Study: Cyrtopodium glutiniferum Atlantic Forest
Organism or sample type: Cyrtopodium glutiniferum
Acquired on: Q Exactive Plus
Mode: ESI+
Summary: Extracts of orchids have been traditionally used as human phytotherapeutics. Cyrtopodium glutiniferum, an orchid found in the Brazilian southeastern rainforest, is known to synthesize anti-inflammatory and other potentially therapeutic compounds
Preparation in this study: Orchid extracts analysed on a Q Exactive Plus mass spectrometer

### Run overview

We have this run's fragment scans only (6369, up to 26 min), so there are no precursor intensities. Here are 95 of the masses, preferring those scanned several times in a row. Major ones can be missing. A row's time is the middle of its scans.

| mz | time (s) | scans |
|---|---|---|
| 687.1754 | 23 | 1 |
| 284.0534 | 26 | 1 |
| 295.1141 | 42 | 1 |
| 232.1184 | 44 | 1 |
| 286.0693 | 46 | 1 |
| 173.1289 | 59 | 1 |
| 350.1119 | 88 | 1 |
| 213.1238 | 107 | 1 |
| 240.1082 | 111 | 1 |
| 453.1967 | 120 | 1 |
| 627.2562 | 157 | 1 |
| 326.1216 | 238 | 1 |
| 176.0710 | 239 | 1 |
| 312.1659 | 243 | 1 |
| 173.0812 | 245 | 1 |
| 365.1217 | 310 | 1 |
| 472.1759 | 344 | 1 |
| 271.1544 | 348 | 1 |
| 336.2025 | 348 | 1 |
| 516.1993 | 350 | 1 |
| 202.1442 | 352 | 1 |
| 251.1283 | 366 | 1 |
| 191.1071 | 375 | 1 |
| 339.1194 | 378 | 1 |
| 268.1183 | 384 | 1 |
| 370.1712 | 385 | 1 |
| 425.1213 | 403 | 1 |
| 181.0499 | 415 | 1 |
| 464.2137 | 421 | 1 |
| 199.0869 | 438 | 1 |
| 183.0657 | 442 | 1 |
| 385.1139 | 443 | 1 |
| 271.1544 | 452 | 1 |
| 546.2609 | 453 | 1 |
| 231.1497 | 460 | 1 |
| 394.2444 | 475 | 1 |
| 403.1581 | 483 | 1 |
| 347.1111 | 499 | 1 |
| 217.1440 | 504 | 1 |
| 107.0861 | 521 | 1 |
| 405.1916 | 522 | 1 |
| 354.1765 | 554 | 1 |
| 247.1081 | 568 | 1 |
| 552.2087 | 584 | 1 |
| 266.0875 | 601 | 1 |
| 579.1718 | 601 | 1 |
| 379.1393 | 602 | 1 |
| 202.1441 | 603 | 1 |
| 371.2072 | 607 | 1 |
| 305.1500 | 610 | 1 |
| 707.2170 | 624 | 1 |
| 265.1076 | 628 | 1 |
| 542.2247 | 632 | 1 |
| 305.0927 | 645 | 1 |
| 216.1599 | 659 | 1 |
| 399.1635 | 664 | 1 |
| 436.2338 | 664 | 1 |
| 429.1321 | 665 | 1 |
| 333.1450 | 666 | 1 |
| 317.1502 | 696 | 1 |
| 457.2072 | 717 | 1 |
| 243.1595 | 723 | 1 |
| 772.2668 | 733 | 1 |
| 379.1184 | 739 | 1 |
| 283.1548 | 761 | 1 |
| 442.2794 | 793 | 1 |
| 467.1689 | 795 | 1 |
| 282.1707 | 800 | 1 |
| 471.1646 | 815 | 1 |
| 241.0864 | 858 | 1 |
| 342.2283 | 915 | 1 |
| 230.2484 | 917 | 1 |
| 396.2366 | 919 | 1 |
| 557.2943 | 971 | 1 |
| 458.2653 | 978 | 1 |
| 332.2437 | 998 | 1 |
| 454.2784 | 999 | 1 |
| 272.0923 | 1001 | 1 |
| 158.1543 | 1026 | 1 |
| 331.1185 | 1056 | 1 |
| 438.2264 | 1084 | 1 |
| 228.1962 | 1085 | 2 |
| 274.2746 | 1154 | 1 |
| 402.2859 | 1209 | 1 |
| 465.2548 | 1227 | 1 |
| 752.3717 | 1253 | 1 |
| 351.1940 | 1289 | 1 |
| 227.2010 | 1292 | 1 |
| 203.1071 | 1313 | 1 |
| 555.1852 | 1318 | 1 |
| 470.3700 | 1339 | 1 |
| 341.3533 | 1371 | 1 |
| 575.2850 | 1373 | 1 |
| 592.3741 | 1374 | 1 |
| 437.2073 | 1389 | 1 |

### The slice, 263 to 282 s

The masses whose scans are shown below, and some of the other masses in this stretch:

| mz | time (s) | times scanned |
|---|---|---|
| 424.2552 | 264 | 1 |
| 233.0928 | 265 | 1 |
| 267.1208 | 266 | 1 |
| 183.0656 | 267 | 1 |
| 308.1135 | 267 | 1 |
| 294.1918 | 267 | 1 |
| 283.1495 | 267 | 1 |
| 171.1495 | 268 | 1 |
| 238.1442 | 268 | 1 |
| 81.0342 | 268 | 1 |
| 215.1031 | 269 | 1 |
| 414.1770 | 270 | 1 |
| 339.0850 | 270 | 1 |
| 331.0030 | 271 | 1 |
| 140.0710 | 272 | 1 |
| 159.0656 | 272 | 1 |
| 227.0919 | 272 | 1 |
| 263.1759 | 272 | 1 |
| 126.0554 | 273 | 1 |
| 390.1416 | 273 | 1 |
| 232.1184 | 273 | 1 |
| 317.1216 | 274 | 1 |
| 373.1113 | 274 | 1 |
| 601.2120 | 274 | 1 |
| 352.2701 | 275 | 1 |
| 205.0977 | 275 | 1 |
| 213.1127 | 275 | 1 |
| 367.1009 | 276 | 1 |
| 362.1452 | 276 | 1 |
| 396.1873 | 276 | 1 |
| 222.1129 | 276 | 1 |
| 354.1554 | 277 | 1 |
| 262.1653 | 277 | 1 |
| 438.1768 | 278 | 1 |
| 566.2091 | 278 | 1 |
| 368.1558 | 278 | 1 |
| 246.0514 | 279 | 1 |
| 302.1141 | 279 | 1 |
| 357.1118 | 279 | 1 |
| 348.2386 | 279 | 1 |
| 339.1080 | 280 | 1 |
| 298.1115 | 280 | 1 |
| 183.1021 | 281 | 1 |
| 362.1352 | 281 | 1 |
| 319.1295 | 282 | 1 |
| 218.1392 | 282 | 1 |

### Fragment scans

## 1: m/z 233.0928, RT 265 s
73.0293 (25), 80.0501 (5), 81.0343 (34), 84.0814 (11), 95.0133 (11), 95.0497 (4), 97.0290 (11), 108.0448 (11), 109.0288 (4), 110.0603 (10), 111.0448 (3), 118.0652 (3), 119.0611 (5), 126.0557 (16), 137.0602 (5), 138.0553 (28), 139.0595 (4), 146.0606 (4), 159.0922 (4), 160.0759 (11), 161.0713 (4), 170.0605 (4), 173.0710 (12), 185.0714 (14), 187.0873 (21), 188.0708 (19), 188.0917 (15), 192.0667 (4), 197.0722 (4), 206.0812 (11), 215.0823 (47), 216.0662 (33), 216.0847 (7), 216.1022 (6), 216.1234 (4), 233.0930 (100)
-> Composition C12H13N2O3+; not identified further.
Assigned peaks:
- 233.0930 C12H13N2O3+ precursor
- 216.0662 C12H10NO3+ loss of NH3
- 215.0823 C12H11N2O2+ loss of H2O
- 197.0722 C12H9N2O+ loss of 2 H2O
- 192.0667 C10H10NO3+ loss of C2H3N
- 188.0708 C11H10NO2+ loss of CH3NO
- 187.0873 C11H11N2O+ loss of CH2O2
- 185.0714 C11H9N2O+ loss of CH4O2
- 173.0710 C10H9N2O+ loss of C2H4O2
- 170.0605 C11H8NO+ loss of CH5NO2
- 161.0713 C9H9N2O+ loss of C3H4O2
- 160.0759 C10H10NO+ loss of C2H3NO2
- 159.0922 C10H11N2+ loss of C2H2O3
- 146.0606 C9H8NO+ loss of C3H5NO2
- 138.0553 C7H8NO2+ loss of C5H5NO
- 137.0602 C8H9O2+ loss of C4H4N2O
- 126.0557 C6H8NO2+
- 119.0611 C7H7N2+
- 118.0652 C8H8N+
- 111.0448 C6H7O2+
- 110.0603 C6H8NO+
- 109.0288 C6H5O2+
- 108.0448 C6H6NO+
- 97.0290 C5H5O2+
- 95.0497 C6H7O+
- 95.0133 C5H3O2+
- 81.0343 C5H5O+
- 80.0501 C5H6N+
- 73.0293 C3H5O2+

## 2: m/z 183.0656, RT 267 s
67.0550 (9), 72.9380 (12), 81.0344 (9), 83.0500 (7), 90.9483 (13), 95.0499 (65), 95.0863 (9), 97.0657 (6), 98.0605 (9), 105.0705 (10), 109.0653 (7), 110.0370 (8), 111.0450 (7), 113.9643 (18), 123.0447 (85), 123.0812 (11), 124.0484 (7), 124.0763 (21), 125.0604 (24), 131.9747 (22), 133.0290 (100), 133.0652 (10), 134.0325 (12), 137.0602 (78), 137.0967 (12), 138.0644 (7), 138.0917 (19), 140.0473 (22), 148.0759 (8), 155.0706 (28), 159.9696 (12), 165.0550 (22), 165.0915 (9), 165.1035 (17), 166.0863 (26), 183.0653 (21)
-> Composition C9H11O4+; not identified further.
Assigned peaks:
- 183.0653 C9H11O4+ precursor
- 165.0550 C9H9O3+ loss of H2O
- 155.0706 C8H11O3+ loss of CO
- 140.0473 C7H8O3+•
- 137.0602 C8H9O2+ loss of CH2O2
- 133.0290 C8H5O2+
- 125.0604 C7H9O2+ loss of C2H2O2
- 123.0447 C7H7O2+ loss of C2H4O2
- 111.0450 C6H7O2+ loss of C3H4O2
- 109.0653 C7H9O+ loss of C2H2O3
- 105.0705 C8H9+ loss of CH2O4
- 97.0657 C6H9O+ loss of C3H2O3
- 95.0863 C7H11+ loss of C2O4
- 95.0499 C6H7O+ loss of C3H4O3
- 83.0500 C5H7O+
- 81.0344 C5H5O+
- 67.0550 C5H7+

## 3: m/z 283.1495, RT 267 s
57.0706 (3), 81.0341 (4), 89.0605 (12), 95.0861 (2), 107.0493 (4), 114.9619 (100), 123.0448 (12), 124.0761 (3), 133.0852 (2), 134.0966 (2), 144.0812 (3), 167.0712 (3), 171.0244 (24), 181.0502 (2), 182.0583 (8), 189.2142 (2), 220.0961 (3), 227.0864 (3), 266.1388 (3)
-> Tentative composition C12H28O3PS+.
Assigned peaks:
- 171.0244 C4H12O3PS+
- 114.9619 H4O3PS+

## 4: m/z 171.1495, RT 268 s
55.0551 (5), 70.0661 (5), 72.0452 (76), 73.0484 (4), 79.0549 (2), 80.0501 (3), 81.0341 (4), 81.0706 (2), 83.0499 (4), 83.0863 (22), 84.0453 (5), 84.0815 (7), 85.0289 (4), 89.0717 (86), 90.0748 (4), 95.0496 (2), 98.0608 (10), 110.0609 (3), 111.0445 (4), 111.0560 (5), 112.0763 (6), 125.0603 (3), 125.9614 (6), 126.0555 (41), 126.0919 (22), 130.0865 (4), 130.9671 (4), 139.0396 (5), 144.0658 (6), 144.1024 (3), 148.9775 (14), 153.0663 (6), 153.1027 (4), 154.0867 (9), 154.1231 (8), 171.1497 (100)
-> C9H19N2O+; most likely C9H18N2O as [M+H]+. No structure assigned.
Assigned peaks:
- 171.1497 C9H19N2O+ precursor
- 154.1231 C9H16NO+ loss of NH3
- 126.0919 C7H12NO+ loss of C2H7N
- 112.0763 C6H10NO+ loss of C3H9N
- 98.0608 C5H8NO+ loss of C4H11N
- 89.0717 C3H9N2O+ loss of C6H10
- 84.0815 C5H10N+ loss of C4H9NO
- 84.0453 C4H6NO+ loss of C5H13N
- 83.0863 C6H11+ loss of C3H8N2O
- 83.0499 C5H7O+ loss of C4H12N2
- 81.0341 C5H5O+
- 72.0452 C3H6NO+ loss of C6H13N
- 70.0661 C4H8N+
- 55.0551 C4H7+
Ranked candidates for C9H18N2O [M+H]+:
- 3-Cyclohexyl-1,1-dimethylurea, CN(C)C(=O)NC1CCCCC1, p=20%
- other, p=80%

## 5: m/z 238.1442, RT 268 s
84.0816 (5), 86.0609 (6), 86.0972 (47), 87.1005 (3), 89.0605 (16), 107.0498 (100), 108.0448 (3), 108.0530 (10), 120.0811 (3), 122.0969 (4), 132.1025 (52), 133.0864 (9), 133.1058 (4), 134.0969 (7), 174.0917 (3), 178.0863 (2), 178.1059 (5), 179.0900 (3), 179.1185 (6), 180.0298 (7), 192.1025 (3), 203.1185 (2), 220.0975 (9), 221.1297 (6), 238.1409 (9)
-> C13H20NO3+; most likely C13H19NO3 as [M+H]+. No structure assigned.
Assigned peaks:
- 134.0969 C9H12N+
- 132.1025 C6H14NO2+
- 122.0969 C8H12N+
- 107.0498 C7H7O+
- 86.0972 C5H12N+
- 86.0609 C4H8NO+
- 84.0816 C5H10N+

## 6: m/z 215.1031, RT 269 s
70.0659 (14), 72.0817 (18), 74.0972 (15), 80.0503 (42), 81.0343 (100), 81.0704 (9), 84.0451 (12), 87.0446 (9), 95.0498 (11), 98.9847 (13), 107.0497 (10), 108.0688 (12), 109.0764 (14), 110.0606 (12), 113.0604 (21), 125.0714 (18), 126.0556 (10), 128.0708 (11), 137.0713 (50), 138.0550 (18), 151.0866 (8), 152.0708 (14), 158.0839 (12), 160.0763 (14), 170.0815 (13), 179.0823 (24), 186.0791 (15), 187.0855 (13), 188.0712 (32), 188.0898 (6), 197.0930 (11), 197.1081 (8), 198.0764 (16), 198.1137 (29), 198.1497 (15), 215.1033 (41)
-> C9H15N2O4+; most likely C9H14N2O4 as [M+H]+. No structure assigned.
Assigned peaks:
- 215.1033 C9H15N2O4+ precursor
- 198.0764 C9H12NO4+ loss of NH3
- 197.0930 C9H13N2O3+ loss of H2O
- 179.0823 C9H11N2O2+ loss of 2 H2O
- 170.0815 C8H12NO3+ loss of CH3NO
- 152.0708 C8H10NO2+ loss of CH5NO2
- 151.0866 C8H11N2O+ loss of CH2O2 + H2O
- 138.0550 C7H8NO2+ loss of C2H7NO2
- 137.0713 C7H9N2O+ loss of C2H6O3
- 128.0708 C6H10NO2+ loss of C3H5NO2
- 126.0556 C6H8NO2+ loss of C3H7NO2
- 125.0714 C6H9N2O+ loss of C3H6O3
- 113.0604 C6H9O2+
- 110.0606 C6H8NO+
- 109.0764 C6H9N2+
- 108.0688 C6H8N2+•
- 107.0497 C7H7O+
- 95.0498 C6H7O+
- 87.0446 C4H7O2+
- 84.0451 C4H6NO+
- 81.0704 C6H9+
- 81.0343 C5H5O+
- 80.0503 C5H6N+
- 74.0972 C4H12N+
- 72.0817 C4H10N+
- 70.0659 C4H8N+
Ranked candidates for C9H14N2O4 [M+H]+:
- 1-(5-methylpyrazin-2-yl)butane-1,2,3,4-tetrol, Cc1cnc(C(O)C(O)C(O)CO)cn1, p=5%
- 1-(6-methylpyrazin-2-yl)butane-1,2,3,4-tetrol, Cc1cncc(C(O)C(O)C(O)CO)n1, p=5%
- other, p=90%

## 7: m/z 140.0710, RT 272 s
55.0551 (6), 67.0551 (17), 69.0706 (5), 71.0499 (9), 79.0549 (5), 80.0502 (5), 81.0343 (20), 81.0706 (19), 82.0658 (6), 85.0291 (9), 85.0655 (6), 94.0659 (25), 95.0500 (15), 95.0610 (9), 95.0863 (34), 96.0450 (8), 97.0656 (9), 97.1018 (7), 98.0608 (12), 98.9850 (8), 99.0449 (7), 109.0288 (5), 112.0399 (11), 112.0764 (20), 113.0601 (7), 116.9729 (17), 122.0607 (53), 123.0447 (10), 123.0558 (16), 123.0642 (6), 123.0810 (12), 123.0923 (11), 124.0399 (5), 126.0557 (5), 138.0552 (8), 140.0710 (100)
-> Composition C7H10NO2+; not identified further.
Assigned peaks:
- 140.0710 C7H10NO2+ precursor
- 126.0557 C6H8NO2+ loss of CH2
- 124.0399 C6H6NO2+ loss of CH4
- 123.0447 C7H7O2+ loss of NH3
- 122.0607 C7H8NO+ loss of H2O
- 113.0601 C6H9O2+ loss of HCN
- 112.0764 C6H10NO+ loss of CO
- 112.0399 C5H6NO2+ loss of C2H4
- 109.0288 C6H5O2+ loss of CH5N
- 99.0449 C5H7O2+ loss of C2H3N
- 98.0608 C5H8NO+ loss of C2H2O
- 97.0656 C6H9O+ loss of HNCO
- 96.0450 C5H6NO+ loss of C2H4O
- 95.0500 C6H7O+ loss of CH3NO
- 94.0659 C6H8N+ loss of CH2O2
- 85.0655 C5H9O+ loss of C2HNO
- 85.0291 C4H5O2+ loss of C3H5N
- 82.0658 C5H8N+ loss of C2H2O2
- 81.0706 C6H9+ loss of CHNO2
- 81.0343 C5H5O+ loss of C2H5NO
- 80.0502 C5H6N+ loss of C2H4O2
- 79.0549 C6H7+ loss of CH3NO2
- 71.0499 C4H7O+ loss of C3H3NO
- 69.0706 C5H9+ loss of C2HNO2
- 67.0551 C5H7+ loss of C2H3NO2
- 55.0551 C4H7+ loss of C3H3NO2

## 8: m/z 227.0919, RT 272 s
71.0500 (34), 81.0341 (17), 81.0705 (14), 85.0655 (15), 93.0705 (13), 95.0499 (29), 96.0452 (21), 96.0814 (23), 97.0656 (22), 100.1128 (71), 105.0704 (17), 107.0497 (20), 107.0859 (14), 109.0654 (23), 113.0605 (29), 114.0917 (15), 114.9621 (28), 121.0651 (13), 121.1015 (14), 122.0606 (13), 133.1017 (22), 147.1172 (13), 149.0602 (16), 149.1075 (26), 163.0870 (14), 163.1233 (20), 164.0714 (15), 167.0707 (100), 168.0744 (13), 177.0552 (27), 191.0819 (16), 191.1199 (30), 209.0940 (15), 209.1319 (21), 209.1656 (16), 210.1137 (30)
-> C11H15O5+; most likely C11H14O5 as [M+H]+. No structure assigned.
Assigned peaks:
- 177.0552 C10H9O3+
- 167.0707 C9H11O3+ loss of C2H4O2
- 149.0602 C9H9O2+ loss of C2H6O3
- 121.1015 C9H13+
- 121.0651 C8H9O+
- 113.0605 C6H9O2+
- 109.0654 C7H9O+
- 107.0859 C8H11+
- 107.0497 C7H7O+
- 105.0704 C8H9+
- 97.0656 C6H9O+
- 95.0499 C6H7O+
- 93.0705 C7H9+
- 85.0655 C5H9O+
- 81.0705 C6H9+
- 81.0341 C5H5O+
- 71.0500 C4H7O+

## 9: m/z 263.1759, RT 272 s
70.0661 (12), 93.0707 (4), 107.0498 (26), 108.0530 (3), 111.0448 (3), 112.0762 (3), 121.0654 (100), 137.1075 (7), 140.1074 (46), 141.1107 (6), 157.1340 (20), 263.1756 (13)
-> Tentative composition C15H23N2O2+.
Assigned peaks:
- 263.1756 C15H23N2O2+ precursor
- 157.1340 C8H17N2O+
- 140.1074 C8H14NO+
- 137.1075 C8H13N2+
- 121.0654 C8H9O+
- 107.0498 C7H7O+
- 93.0707 C7H9+
- 70.0661 C4H8N+

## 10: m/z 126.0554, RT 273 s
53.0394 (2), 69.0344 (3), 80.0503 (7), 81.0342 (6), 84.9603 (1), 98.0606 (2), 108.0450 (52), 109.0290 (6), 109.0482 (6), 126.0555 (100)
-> Composition C6H8NO2+; not identified further.
Assigned peaks:
- 126.0555 C6H8NO2+ precursor
- 109.0290 C6H5O2+ loss of NH3
- 108.0450 C6H6NO+ loss of H2O
- 81.0342 C5H5O+ loss of CH3NO
- 80.0503 C5H6N+ loss of CH2O2
- 69.0344 C4H5O+ loss of C2H3NO

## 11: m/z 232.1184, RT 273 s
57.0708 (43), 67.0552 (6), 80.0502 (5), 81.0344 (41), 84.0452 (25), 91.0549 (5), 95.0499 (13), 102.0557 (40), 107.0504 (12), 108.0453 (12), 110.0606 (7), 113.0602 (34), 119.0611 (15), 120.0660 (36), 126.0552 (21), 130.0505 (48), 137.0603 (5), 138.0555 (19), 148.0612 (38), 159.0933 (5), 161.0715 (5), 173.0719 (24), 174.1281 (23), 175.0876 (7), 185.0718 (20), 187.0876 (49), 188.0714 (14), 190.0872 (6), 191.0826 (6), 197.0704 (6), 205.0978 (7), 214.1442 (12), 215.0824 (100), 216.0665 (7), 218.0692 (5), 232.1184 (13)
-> C10H18NO5+; most likely C10H17NO5 as [M+H]+. No structure assigned. Likely class: Carboxylic acids and derivatives.
Assigned peaks:
- 232.1184 C10H18NO5+ precursor
- 148.0612 C5H10NO4+ loss of C5H8O
- 138.0555 C7H8NO2+
- 137.0603 C8H9O2+
- 130.0505 C5H8NO3+
- 126.0552 C6H8NO2+
- 120.0660 C4H10NO3+
- 113.0602 C6H9O2+
- 110.0606 C6H8NO+
- 108.0453 C6H6NO+
- 107.0504 C7H7O+
- 102.0557 C4H8NO2+
- 95.0499 C6H7O+
- 91.0549 C7H7+
- 84.0452 C4H6NO+
- 81.0344 C5H5O+
- 80.0502 C5H6N+
- 67.0552 C5H7+
- 57.0708 C4H9+
Ranked candidates for C10H17NO5 [M+H]+:
- CC(C)CC(=O)NC(CCC(=O)O)C(=O)O, p=14%
- 2-(2-methylbutanoylamino)pentanedioic acid, CCC(C)C(=O)NC(CCC(=O)O)C(=O)O, p=5%
- other, p=81%

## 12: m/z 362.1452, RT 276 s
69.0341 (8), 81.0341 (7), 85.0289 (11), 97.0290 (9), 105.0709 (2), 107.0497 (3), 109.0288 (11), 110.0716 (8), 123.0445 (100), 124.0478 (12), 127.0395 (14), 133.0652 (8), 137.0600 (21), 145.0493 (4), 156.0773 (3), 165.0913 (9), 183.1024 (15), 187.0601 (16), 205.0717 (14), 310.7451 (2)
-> C15H24NO9+; most likely C15H20O9 as [M+NH4]+. No structure assigned.
Assigned peaks:
- 205.0717 C8H13O6+
- 183.1024 C10H15O3+
- 165.0913 C10H13O2+
- 145.0493 C6H9O4+
- 137.0600 C8H9O2+
- 133.0652 C9H9O+
- 127.0395 C6H7O3+
- 123.0445 C7H7O2+
- 109.0288 C6H5O2+
- 97.0290 C5H5O2+
- 85.0289 C4H5O2+
- 81.0341 C5H5O+
- 69.0341 C4H5O+

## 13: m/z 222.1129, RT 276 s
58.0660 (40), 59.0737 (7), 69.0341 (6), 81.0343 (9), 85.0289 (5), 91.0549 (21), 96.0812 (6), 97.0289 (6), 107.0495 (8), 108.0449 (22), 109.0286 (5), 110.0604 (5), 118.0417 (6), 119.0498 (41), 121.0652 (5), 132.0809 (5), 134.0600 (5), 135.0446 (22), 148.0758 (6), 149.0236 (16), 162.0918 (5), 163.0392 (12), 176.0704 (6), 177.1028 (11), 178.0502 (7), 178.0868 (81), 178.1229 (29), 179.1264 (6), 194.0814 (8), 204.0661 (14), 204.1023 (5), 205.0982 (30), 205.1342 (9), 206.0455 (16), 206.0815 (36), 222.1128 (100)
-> Composition C12H16NO3+; not identified further.
Assigned peaks:
- 222.1128 C12H16NO3+ precursor
- 206.0815 C11H12NO3+ loss of CH4
- 204.1023 C12H14NO2+ loss of H2O
- 194.0814 C10H12NO3+ loss of C2H4
- 178.1229 C11H16NO+ loss of CO2
- 178.0868 C10H12NO2+ loss of C2H4O
- 178.0502 C9H8NO3+ loss of C3H8
- 163.0392 C9H7O3+ loss of C3H9N
- 162.0918 C10H12NO+ loss of C2H4O2
- 149.0236 C8H5O3+ loss of C4H11N
- 148.0758 C9H10NO+ loss of C3H6O2
- 135.0446 C8H7O2+ loss of C4H9NO
- 134.0600 C8H8NO+ loss of C4H8O2
- 132.0809 C9H10N+ loss of C3H6O3
- 121.0652 C8H9O+
- 119.0498 C8H7O+
- 110.0604 C6H8NO+
- 109.0286 C6H5O2+
- 108.0449 C6H6NO+
- 107.0495 C7H7O+
- 97.0289 C5H5O2+
- 96.0812 C6H10N+
- 91.0549 C7H7+
- 85.0289 C4H5O2+
- 81.0343 C5H5O+
- 69.0341 C4H5O+
- 58.0660 C3H8N+

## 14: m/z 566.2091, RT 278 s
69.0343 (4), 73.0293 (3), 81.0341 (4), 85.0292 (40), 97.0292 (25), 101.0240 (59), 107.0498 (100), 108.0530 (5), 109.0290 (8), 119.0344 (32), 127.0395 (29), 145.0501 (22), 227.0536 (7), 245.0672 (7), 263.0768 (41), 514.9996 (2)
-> C23H36NO15+; most likely C23H32O15 as [M+NH4]+. No structure assigned.
Assigned peaks:
- 263.0768 C10H15O8+
- 245.0672 C10H13O7+
- 145.0501 C6H9O4+
- 127.0395 C6H7O3+
- 119.0344 C4H7O4+
- 109.0290 C6H5O2+
- 107.0498 C7H7O+
- 101.0240 C4H5O3+
- 97.0292 C5H5O2+
- 85.0292 C4H5O2+

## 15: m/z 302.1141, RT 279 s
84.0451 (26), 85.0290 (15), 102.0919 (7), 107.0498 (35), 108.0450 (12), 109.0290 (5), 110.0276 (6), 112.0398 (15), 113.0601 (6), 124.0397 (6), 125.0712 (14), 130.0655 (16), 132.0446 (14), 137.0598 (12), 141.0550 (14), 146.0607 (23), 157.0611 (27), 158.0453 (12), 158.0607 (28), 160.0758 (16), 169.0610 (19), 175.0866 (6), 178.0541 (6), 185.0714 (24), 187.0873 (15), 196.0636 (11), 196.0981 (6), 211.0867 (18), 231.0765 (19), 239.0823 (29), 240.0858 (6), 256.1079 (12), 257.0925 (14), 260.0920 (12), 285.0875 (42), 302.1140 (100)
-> Composition C15H16N3O4+; not identified further.
Assigned peaks:
- 302.1140 C15H16N3O4+ precursor
- 285.0875 C15H13N2O4+ loss of NH3
- 257.0925 C14H13N2O3+ loss of CH3NO
- 239.0823 C14H11N2O2+ loss of CH5NO2
- 196.0636 C12H8N2O+•
- 187.0873 C11H11N2O+
- 185.0714 C11H9N2O+
- 175.0866 C10H11N2O+
- 169.0610 C7H9N2O3+
- 160.0758 C10H10NO+
- 158.0607 C10H8NO+
- 158.0453 C6H8NO4+
- 157.0611 C6H9N2O3+
- 146.0607 C9H8NO+
- 141.0550 C7H9O3+
- 137.0598 C8H9O2+
- 132.0446 C8H6NO+
- 130.0655 C9H8N+
- 125.0712 C6H9N2O+
- 124.0397 C6H6NO2+
- 113.0601 C6H9O2+
- 112.0398 C5H6NO2+
- 109.0290 C6H5O2+
- 108.0450 C6H6NO+
- 107.0498 C7H7O+
- 85.0290 C4H5O2+
- 84.0451 C4H6NO+

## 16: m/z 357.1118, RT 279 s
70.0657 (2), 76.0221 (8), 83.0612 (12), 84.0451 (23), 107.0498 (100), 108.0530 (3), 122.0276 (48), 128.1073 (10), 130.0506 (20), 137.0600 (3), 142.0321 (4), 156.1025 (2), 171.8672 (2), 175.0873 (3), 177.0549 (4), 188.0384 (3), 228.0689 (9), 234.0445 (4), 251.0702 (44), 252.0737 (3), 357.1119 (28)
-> C15H21N2O6S+; most likely C15H20N2O6S as [M+H]+. No structure assigned. Likely class: Carboxylic acids and derivatives.
Assigned peaks:
- 357.1119 C15H21N2O6S+ precursor
- 251.0702 C8H15N2O5S+
- 234.0445 C8H12NO5S+
- 130.0506 C5H8NO3+
- 128.1073 C7H14NO+
- 122.0276 C3H8NO2S+
- 107.0498 C7H7O+
- 84.0451 C4H6NO+
- 83.0612 C4H7N2+
- 76.0221 C2H6NS+

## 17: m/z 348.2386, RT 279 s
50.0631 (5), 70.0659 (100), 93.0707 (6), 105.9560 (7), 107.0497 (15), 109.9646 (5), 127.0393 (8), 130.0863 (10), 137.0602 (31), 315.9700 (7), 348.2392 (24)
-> Tentative formulas, best first: C17H34NO6+, score 0.79. If C17H34NO6+: fragments: 137.0602 C8H9O2+, 130.0863 C6H12NO2+, 127.0393 C6H7O3+, 107.0497 C7H7O+, 93.0707 C7H9+, 70.0659 C4H8N+.

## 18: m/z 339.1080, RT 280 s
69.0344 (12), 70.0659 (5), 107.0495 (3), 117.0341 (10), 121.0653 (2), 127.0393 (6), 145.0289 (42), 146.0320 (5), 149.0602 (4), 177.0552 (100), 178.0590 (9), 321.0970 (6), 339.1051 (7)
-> Composition C16H19O8+; not identified further. Likely class: Cinnamic acids and derivatives.
Assigned peaks:
- 177.0552 C10H9O3+
- 149.0602 C9H9O2+
- 145.0289 C9H5O2+
- 127.0393 C6H7O3+
- 117.0341 C8H5O+
- 69.0344 C4H5O+

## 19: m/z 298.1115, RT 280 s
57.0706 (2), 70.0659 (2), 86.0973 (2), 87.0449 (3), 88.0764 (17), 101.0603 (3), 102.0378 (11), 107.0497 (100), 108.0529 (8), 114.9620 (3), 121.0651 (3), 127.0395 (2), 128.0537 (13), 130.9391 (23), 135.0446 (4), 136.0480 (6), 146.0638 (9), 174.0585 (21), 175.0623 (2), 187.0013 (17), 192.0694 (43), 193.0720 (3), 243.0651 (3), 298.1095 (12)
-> Tentative composition C14H20NO4S+.
Assigned peaks:
- 298.1095 C14H20NO4S+ precursor
- 192.0694 C7H14NO3S+
- 174.0585 C7H12NO2S+
- 146.0638 C6H12NOS+
- 135.0446 C8H7O2+
- 128.0537 C6H10NS+
- 107.0497 C7H7O+
- 102.0378 C4H8NS+
- 88.0764 C4H10NO+

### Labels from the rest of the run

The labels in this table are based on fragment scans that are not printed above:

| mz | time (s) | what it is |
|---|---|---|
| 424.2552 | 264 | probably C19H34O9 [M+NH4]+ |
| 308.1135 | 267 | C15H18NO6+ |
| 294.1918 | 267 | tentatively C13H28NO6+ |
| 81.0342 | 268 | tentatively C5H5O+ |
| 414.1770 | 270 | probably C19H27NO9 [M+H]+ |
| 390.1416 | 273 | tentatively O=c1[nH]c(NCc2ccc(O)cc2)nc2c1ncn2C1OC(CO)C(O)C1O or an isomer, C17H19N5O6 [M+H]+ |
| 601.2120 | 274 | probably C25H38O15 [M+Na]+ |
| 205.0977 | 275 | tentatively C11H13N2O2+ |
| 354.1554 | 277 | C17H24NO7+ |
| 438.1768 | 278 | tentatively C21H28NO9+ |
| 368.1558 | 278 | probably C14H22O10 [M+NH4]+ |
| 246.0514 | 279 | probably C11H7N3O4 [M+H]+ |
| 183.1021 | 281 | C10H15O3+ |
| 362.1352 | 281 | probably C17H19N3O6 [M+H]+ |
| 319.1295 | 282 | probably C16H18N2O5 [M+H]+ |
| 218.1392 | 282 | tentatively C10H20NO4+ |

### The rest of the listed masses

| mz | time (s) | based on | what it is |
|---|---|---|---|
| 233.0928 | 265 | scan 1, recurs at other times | C12H13N2O3+ (perhaps background, or a peak's tail) |
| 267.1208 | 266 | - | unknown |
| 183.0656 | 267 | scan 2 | C9H11O4+ |
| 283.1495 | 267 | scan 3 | tentatively C12H28O3PS+ |
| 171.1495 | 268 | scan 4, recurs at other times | probably C9H18N2O [M+H]+ (perhaps background, or a peak's tail) |
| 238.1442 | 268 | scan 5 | probably C13H19NO3 [M+H]+ |
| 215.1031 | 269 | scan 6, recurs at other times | probably C9H14N2O4 [M+H]+ (perhaps background, or a peak's tail) |
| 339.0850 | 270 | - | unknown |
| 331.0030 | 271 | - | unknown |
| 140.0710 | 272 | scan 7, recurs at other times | C7H10NO2+ (perhaps background, or a peak's tail) |
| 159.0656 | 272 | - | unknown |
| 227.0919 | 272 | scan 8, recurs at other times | probably C11H14O5 [M+H]+ (perhaps background, or a peak's tail) |
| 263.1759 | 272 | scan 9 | tentatively C15H23N2O2+ |
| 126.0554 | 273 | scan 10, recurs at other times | C6H8NO2+ (perhaps background, or a peak's tail) |
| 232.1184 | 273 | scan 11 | probably C10H17NO5 [M+H]+ |
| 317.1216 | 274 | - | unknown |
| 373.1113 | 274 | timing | probably [M+Na]+ of the molecule that gives 368.1558 (C14H22O10) |
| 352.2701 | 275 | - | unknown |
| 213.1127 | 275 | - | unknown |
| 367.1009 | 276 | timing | probably [M+Na]+ of the molecule that gives 362.1452 (C15H20O9) |
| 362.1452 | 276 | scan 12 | probably C15H20O9 [M+NH4]+ |
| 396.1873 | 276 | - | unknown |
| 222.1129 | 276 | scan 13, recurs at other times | C12H16NO3+ (perhaps background, or a peak's tail) |
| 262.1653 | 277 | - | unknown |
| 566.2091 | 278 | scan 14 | probably C23H32O15 [M+NH4]+ |
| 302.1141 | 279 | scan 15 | C15H16N3O4+ |
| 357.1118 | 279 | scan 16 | probably C15H20N2O6S [M+H]+ |
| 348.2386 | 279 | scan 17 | unknown |
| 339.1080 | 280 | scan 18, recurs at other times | C16H19O8+ (perhaps background, or a peak's tail) |
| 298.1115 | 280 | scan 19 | tentatively C14H20NO4S+ |

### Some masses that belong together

- At 276 s, 2 masses probably come from one molecule, C15H20O9: 362.1452 [M+NH4]+ and 367.1009 [M+Na]+.
- At 278 s, 2 masses probably come from one molecule, C14H22O10: 368.1558 [M+NH4]+ and 373.1113 [M+Na]+.